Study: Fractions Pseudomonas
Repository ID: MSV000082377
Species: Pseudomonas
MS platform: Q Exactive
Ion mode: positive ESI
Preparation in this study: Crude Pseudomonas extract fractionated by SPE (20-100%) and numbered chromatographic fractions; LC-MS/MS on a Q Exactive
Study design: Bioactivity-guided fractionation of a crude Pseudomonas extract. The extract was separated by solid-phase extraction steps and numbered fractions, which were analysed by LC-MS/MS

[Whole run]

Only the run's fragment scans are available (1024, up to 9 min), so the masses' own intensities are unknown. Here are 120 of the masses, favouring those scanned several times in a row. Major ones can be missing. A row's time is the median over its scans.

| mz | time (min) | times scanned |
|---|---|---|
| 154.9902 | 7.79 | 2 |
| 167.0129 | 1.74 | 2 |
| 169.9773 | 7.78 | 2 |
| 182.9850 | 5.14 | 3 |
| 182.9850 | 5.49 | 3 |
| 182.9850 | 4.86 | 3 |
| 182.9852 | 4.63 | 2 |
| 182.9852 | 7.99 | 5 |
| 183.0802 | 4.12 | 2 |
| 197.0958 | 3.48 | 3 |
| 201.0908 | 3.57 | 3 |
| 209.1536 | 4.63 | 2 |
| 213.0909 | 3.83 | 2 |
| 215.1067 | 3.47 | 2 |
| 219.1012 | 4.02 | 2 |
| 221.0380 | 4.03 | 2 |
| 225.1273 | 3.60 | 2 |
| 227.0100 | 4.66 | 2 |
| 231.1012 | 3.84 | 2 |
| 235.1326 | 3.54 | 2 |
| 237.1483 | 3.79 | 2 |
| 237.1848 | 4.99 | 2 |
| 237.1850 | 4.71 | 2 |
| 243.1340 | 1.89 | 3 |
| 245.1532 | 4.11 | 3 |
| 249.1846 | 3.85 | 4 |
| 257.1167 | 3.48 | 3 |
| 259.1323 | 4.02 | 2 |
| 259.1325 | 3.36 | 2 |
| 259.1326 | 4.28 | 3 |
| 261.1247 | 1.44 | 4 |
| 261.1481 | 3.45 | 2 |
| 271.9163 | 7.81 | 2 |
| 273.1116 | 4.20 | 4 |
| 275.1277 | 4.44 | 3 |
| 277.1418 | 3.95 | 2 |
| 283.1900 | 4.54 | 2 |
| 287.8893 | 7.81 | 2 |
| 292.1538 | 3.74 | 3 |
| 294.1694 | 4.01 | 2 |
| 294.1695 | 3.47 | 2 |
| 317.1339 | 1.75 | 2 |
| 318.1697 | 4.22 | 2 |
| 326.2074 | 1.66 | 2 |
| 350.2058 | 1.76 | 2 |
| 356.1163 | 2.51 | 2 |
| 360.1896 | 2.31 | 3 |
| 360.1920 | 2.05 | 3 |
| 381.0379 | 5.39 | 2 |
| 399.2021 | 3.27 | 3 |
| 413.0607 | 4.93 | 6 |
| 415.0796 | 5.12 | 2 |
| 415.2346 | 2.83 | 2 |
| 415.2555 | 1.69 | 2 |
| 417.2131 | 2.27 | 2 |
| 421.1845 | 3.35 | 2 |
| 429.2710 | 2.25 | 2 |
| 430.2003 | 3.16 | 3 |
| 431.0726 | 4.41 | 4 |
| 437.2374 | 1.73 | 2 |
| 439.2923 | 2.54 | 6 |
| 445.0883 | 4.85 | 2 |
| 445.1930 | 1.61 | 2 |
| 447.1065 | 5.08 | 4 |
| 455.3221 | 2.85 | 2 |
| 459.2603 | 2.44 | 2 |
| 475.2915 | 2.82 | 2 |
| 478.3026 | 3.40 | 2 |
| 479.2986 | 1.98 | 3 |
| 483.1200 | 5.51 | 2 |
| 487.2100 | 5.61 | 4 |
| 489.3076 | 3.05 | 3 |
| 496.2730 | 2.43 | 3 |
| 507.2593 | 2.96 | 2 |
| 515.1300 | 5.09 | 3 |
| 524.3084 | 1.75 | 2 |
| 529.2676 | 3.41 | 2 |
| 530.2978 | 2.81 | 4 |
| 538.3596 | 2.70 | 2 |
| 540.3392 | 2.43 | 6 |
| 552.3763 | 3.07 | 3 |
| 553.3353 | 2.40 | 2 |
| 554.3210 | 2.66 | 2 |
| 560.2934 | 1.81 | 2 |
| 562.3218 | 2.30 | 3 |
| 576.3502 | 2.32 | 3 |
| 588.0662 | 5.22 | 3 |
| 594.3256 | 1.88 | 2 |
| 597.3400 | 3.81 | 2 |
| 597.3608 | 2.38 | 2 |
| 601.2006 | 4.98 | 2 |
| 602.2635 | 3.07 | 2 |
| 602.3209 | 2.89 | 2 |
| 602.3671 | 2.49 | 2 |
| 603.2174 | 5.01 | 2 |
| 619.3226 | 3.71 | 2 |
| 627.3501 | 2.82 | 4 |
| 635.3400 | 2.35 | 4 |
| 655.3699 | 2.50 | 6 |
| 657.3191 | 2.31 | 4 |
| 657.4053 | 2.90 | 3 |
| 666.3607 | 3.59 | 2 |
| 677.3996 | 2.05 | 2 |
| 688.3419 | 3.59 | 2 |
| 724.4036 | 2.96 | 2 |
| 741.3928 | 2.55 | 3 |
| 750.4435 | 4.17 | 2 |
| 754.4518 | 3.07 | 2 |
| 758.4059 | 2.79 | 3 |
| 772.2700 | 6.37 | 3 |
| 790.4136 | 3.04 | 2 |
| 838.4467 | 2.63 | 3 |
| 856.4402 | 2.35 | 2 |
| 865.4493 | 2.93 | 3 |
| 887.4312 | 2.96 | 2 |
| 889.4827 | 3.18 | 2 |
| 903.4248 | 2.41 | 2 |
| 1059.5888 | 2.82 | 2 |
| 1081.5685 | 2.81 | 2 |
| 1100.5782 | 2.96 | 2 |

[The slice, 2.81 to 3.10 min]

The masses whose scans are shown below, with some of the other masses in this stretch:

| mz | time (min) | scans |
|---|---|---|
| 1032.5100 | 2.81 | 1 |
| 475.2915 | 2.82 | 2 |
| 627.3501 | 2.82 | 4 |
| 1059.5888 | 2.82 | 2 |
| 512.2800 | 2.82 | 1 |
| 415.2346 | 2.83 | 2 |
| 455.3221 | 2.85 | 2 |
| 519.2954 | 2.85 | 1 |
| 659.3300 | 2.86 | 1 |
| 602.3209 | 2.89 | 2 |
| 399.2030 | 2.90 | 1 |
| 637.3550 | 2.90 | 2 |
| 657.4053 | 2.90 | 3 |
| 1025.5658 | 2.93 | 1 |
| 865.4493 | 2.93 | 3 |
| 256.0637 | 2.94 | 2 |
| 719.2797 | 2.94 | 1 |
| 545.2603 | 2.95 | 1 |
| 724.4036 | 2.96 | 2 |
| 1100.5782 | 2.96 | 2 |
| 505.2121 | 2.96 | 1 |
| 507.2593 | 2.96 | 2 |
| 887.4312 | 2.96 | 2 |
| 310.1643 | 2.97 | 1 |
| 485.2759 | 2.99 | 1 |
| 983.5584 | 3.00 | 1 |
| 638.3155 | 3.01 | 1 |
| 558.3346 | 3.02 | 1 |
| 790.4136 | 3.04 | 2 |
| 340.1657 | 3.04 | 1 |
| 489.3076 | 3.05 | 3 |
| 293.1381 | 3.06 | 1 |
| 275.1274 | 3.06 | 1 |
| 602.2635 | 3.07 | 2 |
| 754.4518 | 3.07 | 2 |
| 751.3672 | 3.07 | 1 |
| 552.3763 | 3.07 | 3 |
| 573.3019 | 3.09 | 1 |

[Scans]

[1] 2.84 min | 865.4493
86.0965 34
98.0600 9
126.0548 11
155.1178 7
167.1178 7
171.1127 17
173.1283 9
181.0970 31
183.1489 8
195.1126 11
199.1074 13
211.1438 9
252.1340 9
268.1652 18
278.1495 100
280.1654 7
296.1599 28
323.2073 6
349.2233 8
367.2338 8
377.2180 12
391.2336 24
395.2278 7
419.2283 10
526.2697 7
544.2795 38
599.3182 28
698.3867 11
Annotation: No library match. No formula scored well. Low-mass fragments fit 167.1178 C9H15N2O+, 155.1178 C8H15N2O+, 126.0548 C6H8NO2+, 98.0600 C5H8NO+, 86.0965 C5H12N+.

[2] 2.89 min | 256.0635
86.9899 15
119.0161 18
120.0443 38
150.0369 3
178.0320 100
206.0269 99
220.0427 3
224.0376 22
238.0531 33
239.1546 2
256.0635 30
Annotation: C11H14NO4S+; most likely C11H13NO4S as [M+H]+. No structure assigned.
Peaks:
  86.9899: C3H3OS+
  119.0161: C4H7O2S+
  120.0443: C7H6NO+
  178.0320: C9H8NOS+
  206.0269: C10H8NO2S+
  224.0376: C10H10NO3S+
  238.0531: C11H12NO3S+
  256.0635: C11H14NO4S+ precursor

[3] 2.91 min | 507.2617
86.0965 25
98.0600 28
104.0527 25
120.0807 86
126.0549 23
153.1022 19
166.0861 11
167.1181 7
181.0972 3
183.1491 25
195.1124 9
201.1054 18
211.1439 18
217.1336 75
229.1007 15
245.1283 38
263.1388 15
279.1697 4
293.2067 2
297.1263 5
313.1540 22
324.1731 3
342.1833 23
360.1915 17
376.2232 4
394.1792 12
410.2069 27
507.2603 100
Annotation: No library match. Tentative formulas, best first: C31H36N2NaO3+ 0.10. Low-mass fragments fit 167.1181 C9H15N2O+, 153.1022 C8H13N2O+, 126.0549 C6H8NO2+, 120.0807 C8H10N+, 98.0600 C5H8NO+, 86.0965 C5H12N+.

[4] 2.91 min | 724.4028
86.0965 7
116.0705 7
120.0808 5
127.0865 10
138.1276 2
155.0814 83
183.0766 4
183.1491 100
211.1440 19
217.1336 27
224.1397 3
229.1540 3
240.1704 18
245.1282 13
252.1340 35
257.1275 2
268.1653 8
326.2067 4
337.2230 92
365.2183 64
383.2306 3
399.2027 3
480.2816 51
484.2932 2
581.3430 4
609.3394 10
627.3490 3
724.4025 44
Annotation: C37H54N7O8+; most likely C37H53N7O8 as [M+H]+. No structure assigned.
Candidates for C37H53N7O8 [M+H]+, with the chance of each:
  CCC(C)C(NC(=O)C1CCCN1C(=O)CNC(=O)C1CCCN1C(=O)C(Cc1ccccc1)NC(=O)C1CCCN1)C(=O)N1CCCC1C(=O)O (in silico) 0.15
  CC(C)CC(NC(=O)C1CCCN1C(=O)CNC(=O)C1CCCN1C(=O)C(Cc1ccccc1)NC(=O)C1CCCN1)C(=O)N1CCCC1C(=O)O (in silico) 0.03
  other 0.82
Peaks:
  86.0965: C5H12N+
  116.0705: C5H10NO2+
  120.0808: C8H10N+
  127.0865: C6H11N2O+
  155.0814: C7H11N2O2+
  183.0766: C8H11N2O3+
  183.1491: C10H19N2O+
  211.1440: C11H19N2O2+
  217.1336: C13H17N2O+
  240.1704: C12H22N3O2+
  245.1282: C14H17N2O2+
  252.1340: C12H18N3O3+
  268.1653: C13H22N3O3+
  480.2816: C23H38N5O6+
  724.4025: C37H54N7O8+ precursor

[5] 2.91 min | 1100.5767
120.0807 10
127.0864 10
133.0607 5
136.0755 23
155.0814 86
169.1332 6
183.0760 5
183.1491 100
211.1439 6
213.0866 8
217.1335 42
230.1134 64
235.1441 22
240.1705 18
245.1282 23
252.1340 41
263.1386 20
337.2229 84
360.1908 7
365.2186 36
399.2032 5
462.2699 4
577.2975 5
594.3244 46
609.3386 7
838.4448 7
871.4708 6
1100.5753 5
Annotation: Tentatively CCC(C)C(NC(=O)C1CCCN1C(=O)CNC(=O)C1CCCN1C(=O)C(Cc1ccccc1)NC(=O)C1CCCN1C(=O)C(Cc1ccc(O)cc1)NC(=O)C(N)C(C)C)C(=O)N1CCCC1C(=O)NC(CC(N)=O)C(=O)O or a related isomer (C55H77N11O13, [M+H]+). Likely class: Carboxylic acids and derivatives.
Candidates for C55H77N11O13 [M+H]+, with the chance of each:
  CCC(C)C(NC(=O)C1CCCN1C(=O)CNC(=O)C1CCCN1C(=O)C(Cc1ccccc1)NC(=O)C1CCCN1C(=O)C(Cc1ccc(O)cc1)NC(=O)C(N)C(C)C)C(=O)N1CCCC1C(=O)NC(CC(N)=O)C(=O)O 0.20
  other 0.80
Peaks:
  120.0807: C8H10N+
  127.0864: C6H11N2O+
  133.0607: C4H9N2O3+
  136.0755: C8H10NO+
  155.0814: C7H11N2O2+
  169.1332: C9H17N2O+
  183.0760: C8H11N2O3+
  183.1491: C10H19N2O+
  211.1439: C11H19N2O2+
  213.0866: C9H13N2O4+
  217.1335: C13H17N2O+
  230.1134: C9H16N3O4+
  235.1441: C13H19N2O2+
  240.1705: C12H22N3O2+
  245.1282: C14H17N2O2+
  252.1340: C12H18N3O3+
  263.1386: C14H19N2O3+
  1100.5753: C55H78N11O13+ precursor

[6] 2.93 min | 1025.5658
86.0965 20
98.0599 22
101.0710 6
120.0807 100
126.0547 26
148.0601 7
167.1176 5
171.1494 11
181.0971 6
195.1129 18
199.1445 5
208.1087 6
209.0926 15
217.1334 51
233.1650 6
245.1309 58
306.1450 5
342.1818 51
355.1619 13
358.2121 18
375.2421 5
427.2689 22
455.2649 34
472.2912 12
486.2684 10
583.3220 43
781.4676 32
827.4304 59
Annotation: Tentative composition C50H77N10O13+.
Peaks:
  86.0965: C5H12N+
  98.0599: C5H8NO+
  101.0710: C4H9N2O+
  120.0807: C8H10N+
  126.0547: C6H8NO2+
  148.0601: C5H10NO4+
  167.1176: C9H15N2O+
  171.1494: C9H19N2O+
  181.0971: C9H13N2O2+
  195.1129: C10H15N2O2+
  199.1445: C10H19N2O2+
  208.1087: C10H14N3O2+
  209.0926: C10H13N2O3+
  217.1334: C13H17N2O+
  233.1650: C14H21N2O+
  342.1818: C19H24N3O3+
  358.2121: C20H28N3O3+

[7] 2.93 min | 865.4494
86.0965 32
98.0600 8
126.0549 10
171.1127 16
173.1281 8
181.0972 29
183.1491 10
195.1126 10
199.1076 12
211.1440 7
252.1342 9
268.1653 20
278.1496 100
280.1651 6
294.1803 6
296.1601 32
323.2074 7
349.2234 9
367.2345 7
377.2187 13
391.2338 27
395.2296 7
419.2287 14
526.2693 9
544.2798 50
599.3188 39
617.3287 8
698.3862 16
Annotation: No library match. No formula scored well. Low-mass fragments fit 171.1127 C8H15N2O2+, 126.0549 C6H8NO2+, 98.0600 C5H8NO+, 86.0965 C5H12N+.

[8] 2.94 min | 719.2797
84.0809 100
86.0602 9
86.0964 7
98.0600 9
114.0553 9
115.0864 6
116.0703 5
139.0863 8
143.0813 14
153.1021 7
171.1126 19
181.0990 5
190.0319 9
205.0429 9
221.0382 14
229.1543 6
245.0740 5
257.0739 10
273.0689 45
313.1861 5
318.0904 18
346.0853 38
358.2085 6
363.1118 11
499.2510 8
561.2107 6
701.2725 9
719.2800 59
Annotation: Formula only (level 4): C30H46N4O14S, [M+H]+.
Peaks:
  84.0809: C5H10N+
  86.0602: C4H8NO+
  86.0964: C5H12N+
  98.0600: C5H8NO+
  114.0553: C5H8NO2+
  115.0864: C5H11N2O+
  116.0703: C5H10NO2+
  139.0863: C7H11N2O+
  143.0813: C6H11N2O2+
  153.1021: C8H13N2O+
  171.1126: C8H15N2O2+
  190.0319: C10H8NOS+
  205.0429: C10H9N2OS+
  229.1543: C11H21N2O3+
  245.0740: C13H13N2OS+
  358.2085: C14H32NO9+
  561.2107: C24H37N2O11S+
  701.2725: C30H45N4O13S+
  719.2800: C30H47N4O14S+ precursor

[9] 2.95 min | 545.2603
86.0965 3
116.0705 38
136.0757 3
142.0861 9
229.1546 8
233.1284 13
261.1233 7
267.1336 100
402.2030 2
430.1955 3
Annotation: Tentative composition C27H37N4O8+.
Peaks:
  116.0705: C5H10NO2+
  142.0861: C7H12NO2+
  229.1546: C11H21N2O3+
  233.1284: C13H17N2O2+
  261.1233: C14H17N2O3+
  267.1336: C13H19N2O4+

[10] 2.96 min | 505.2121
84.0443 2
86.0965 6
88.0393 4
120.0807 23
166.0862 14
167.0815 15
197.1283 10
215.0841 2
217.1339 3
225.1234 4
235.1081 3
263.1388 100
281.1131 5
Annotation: C24H33N4O6S+; most likely C24H32N4O6S as [M+H]+. No structure assigned.
Candidates for C24H32N4O6S [M+H]+, with the chance of each:
  CSCCC(NC(=O)C1CCC(=O)N1)C(=O)N1CCCC1C(=O)NC(Cc1ccccc1)C(=O)O (in silico) 0.20
  other 0.80
Peaks:
  86.0965: C5H12N+
  120.0807: C8H10N+
  166.0862: C9H12NO2+
  167.0815: C8H11N2O2+
  197.1283: C10H17N2O2+
  263.1388: C14H19N2O3+
  281.1131: C13H17N2O5+

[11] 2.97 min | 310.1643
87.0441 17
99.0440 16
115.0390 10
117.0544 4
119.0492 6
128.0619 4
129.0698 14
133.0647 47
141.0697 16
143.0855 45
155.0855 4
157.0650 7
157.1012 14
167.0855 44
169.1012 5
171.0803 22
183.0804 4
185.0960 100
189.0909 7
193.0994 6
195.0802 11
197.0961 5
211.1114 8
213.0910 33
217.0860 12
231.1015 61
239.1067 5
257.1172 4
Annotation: C16H24NO5+; most likely C16H20O5 as [M+NH4]+. No structure assigned.
Peaks:
  87.0441: C4H7O2+
  99.0440: C5H7O2+
  115.0390: C5H7O3+
  117.0544: C5H9O3+
  119.0492: C8H7O+
  129.0698: C10H9+
  133.0647: C9H9O+
  141.0697: C11H9+
  143.0855: C11H11+
  157.0650: C11H9O+
  157.1012: C12H13+
  167.0855: C13H11+
  169.1012: C13H13+
  185.0960: C13H13O+
  189.0909: C12H13O2+
  195.0802: C14H11O+
  197.0961: C14H13O+
  211.1114: C15H15O+
  213.0910: C14H13O2+
  217.0860: C13H13O3+
  231.1015: C14H15O3+
  239.1067: C16H15O2+
  257.1172: C16H17O3+

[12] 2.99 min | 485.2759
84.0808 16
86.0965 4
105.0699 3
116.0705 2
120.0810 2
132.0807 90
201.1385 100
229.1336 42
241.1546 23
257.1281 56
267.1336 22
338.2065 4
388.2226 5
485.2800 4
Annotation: C26H37N4O5+; most likely C26H36N4O5 as [M+H]+. No structure assigned.
Peaks:
  84.0808: C5H10N+
  86.0965: C5H12N+
  132.0807: C9H10N+
  201.1385: C13H17N2+
  229.1336: C14H17N2O+
  241.1546: C12H21N2O3+
  257.1281: C15H17N2O2+
  267.1336: C13H19N2O4+
  388.2226: C21H30N3O4+
  485.2800: C26H37N4O5+ precursor

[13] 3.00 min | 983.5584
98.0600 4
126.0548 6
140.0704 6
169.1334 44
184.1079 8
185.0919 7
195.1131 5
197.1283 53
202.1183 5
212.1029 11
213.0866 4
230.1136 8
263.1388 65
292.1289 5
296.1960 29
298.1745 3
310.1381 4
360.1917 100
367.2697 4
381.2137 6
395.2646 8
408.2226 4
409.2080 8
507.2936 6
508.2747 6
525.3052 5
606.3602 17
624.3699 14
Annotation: C48H75N10O12+; most likely C48H74N10O12 as [M+H]+. No structure assigned. Likely class: Polypeptides.
Peaks:
  126.0548: C6H8NO2+
  140.0704: C7H10NO2+
  169.1334: C9H17N2O+
  184.1079: C8H14N3O2+
  185.0919: C8H13N2O3+
  195.1131: C10H15N2O2+
  197.1283: C10H17N2O2+
  202.1183: C8H16N3O3+
  212.1029: C9H14N3O3+
  263.1388: C14H19N2O3+
  296.1960: C15H26N3O3+

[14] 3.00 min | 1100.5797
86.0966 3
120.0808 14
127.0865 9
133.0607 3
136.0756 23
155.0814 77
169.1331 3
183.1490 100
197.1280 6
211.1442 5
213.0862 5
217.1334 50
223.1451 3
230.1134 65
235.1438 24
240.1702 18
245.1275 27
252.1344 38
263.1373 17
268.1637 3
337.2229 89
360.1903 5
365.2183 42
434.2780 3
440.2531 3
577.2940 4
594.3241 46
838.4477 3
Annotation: Tentatively CCC(C)C(NC(=O)C1CCCN1C(=O)CNC(=O)C1CCCN1C(=O)C(Cc1ccccc1)NC(=O)C1CCCN1C(=O)C(Cc1ccc(O)cc1)NC(=O)C(N)C(C)C)C(=O)N1CCCC1C(=O)NC(CC(N)=O)C(=O)O or a related isomer (C55H77N11O13, [M+H]+). Likely class: Carboxylic acids and derivatives.
Candidates for C55H77N11O13 [M+H]+, with the chance of each:
  CCC(C)C(NC(=O)C1CCCN1C(=O)CNC(=O)C1CCCN1C(=O)C(Cc1ccccc1)NC(=O)C1CCCN1C(=O)C(Cc1ccc(O)cc1)NC(=O)C(N)C(C)C)C(=O)N1CCCC1C(=O)NC(CC(N)=O)C(=O)O 0.20
  other 0.80
Peaks:
  120.0808: C8H10N+
  127.0865: C6H11N2O+
  136.0756: C8H10NO+
  155.0814: C7H11N2O2+
  183.1490: C10H19N2O+
  197.1280: C10H17N2O2+
  211.1442: C11H19N2O2+
  213.0862: C9H13N2O4+
  217.1334: C13H17N2O+
  230.1134: C9H16N3O4+
  235.1438: C13H19N2O2+
  240.1702: C12H22N3O2+
  245.1275: C14H17N2O2+
  252.1344: C12H18N3O3+

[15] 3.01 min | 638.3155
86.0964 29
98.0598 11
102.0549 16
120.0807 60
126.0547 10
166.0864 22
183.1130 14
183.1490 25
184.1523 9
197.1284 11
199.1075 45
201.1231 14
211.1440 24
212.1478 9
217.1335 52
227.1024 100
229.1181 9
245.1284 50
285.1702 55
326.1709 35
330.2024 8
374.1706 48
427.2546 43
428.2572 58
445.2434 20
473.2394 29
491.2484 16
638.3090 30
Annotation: C33H44N5O8+; most likely C33H43N5O8 as [M+H]+. No structure assigned.
Peaks:
  86.0964: C5H12N+
  98.0598: C5H8NO+
  102.0549: C4H8NO2+
  120.0807: C8H10N+
  126.0547: C6H8NO2+
  166.0864: C9H12NO2+
  183.1130: C9H15N2O2+
  183.1490: C10H19N2O+
  197.1284: C10H17N2O2+
  199.1075: C9H15N2O3+
  201.1231: C9H17N2O3+
  211.1440: C11H19N2O2+
  217.1335: C13H17N2O+
  227.1024: C10H15N2O4+
  229.1181: C10H17N2O4+
  245.1284: C14H17N2O2+
  326.1709: C15H24N3O5+
  330.2024: C15H28N3O5+
  374.1706: C19H24N3O5+
  427.2546: C20H35N4O6+
  428.2572: C29H34NO2+
  445.2434: C23H33N4O5+
  473.2394: C24H33N4O6+
  491.2484: C24H35N4O7+

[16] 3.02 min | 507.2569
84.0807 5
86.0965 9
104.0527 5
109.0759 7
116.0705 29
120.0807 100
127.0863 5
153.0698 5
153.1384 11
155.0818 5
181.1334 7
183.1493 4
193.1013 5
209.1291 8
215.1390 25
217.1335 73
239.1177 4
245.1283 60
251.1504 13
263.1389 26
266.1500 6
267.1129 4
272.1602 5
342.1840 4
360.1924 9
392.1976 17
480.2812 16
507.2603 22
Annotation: Appears at about the same time as scan 12, and together they fit one molecule, C26H36N4O5, as [M+H]+ there and [M+Na]+ here. So this ion is probably C26H36N4NaO5+.
Peaks:
  84.0807: C5H10N+
  86.0965: C5H12N+
  109.0759: C6H9N2+
  116.0705: C5H10NO2+
  120.0807: C8H10N+
  127.0863: C6H11N2O+
  153.0698: C12H9+
  153.1384: C9H17N2+
  155.0818: C7H11N2O2+
  181.1334: C10H17N2O+
  183.1493: C10H19N2O+
  193.1013: C15H13+
  215.1390: C10H19N2O3+
  217.1335: C13H17N2O+
  239.1177: C15H15N2O+
  245.1283: C14H17N2O2+
  263.1389: C14H19N2O3+
  272.1602: C12H22N3O4+
  392.1976: C23H26N3O3+
  507.2603: C26H36N4NaO5+ precursor

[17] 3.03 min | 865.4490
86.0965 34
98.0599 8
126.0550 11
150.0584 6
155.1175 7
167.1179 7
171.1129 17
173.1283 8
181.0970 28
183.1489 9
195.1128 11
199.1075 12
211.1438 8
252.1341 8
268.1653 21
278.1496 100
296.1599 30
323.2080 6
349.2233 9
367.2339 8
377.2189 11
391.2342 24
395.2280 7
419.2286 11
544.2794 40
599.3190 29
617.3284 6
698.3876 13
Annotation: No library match. No formula scored well. Low-mass fragments fit 171.1129 C8H15N2O2+, 167.1179 C9H15N2O+, 126.0550 C6H8NO2+, 86.0965 C5H12N+.

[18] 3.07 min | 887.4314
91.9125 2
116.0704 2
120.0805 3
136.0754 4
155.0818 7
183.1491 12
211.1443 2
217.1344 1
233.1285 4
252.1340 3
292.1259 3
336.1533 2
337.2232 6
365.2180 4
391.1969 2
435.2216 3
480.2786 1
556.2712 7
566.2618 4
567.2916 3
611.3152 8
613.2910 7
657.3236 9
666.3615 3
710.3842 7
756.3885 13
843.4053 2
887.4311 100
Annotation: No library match. No formula scored well. Low-mass fragments fit 120.0805 C8H10N+, 116.0704 C5H10NO2+.

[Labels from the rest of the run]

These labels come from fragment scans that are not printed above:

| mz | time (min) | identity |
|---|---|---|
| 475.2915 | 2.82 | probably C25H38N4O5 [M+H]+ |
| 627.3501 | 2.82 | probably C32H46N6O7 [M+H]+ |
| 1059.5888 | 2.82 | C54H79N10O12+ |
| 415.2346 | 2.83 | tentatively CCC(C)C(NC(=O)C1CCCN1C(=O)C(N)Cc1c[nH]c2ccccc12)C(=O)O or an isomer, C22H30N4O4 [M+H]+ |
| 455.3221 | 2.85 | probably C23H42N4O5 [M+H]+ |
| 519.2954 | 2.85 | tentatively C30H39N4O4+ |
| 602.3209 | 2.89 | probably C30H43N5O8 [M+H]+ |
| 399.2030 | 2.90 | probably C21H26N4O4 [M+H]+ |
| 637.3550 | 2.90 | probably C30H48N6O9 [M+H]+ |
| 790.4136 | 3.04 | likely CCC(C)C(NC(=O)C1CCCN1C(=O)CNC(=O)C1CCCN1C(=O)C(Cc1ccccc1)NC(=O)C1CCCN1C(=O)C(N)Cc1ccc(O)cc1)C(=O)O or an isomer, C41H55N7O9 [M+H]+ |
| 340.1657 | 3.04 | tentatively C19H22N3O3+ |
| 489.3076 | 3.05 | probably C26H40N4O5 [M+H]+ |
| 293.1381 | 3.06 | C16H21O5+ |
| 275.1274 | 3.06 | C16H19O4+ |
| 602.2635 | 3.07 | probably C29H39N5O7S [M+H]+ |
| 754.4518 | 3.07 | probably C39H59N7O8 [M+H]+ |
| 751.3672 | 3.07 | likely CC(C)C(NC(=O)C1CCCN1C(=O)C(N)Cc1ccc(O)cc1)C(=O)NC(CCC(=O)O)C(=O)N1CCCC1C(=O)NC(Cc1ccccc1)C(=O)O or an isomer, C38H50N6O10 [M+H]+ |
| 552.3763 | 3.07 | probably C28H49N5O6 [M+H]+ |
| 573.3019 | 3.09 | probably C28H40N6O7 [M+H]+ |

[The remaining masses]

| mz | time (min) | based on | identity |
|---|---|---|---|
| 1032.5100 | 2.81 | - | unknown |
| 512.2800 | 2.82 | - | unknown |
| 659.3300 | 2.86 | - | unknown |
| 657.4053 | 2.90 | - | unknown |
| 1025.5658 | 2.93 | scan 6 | tentatively C50H77N10O13+ |
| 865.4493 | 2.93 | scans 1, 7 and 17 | unknown |
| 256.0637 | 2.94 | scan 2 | probably C11H13NO4S [M+H]+ |
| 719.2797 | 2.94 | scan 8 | probably C30H46N4O14S [M+H]+ |
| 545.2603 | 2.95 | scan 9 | tentatively C27H37N4O8+ |
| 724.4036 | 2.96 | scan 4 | probably C37H53N7O8 [M+H]+ |
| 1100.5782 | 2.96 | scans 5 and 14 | tentatively CCC(C)C(NC(=O)C1CCCN1C(=O)CNC(=O)C1CCCN1C(=O)C(Cc1ccccc1)NC(=O)C1CCCN1C(=O)C(Cc1ccc(O)cc1)NC(=O)C(N)C(C)C)C(=O)N1CCCC1C(=O)NC(CC(N)=O)C(=O)O or an isomer, C55H77N11O13 [M+H]+ |
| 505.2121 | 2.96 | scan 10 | probably C24H32N4O6S [M+H]+ |
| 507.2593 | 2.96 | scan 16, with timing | probably [M+Na]+ of the molecule that gives 485.2759 (C26H36N4O5) |
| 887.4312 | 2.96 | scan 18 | unknown |
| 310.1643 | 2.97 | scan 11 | probably C16H20O5 [M+NH4]+ |
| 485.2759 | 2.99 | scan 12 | probably C26H36N4O5 [M+H]+ |
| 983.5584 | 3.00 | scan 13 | probably C48H74N10O12 [M+H]+ |
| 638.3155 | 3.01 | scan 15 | probably C33H43N5O8 [M+H]+ |
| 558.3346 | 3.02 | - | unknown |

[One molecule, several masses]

- At 2.99 min, 2 masses probably come from one molecule, C26H36N4O5: 485.2759 [M+H]+ and 507.2593 [M+Na]+.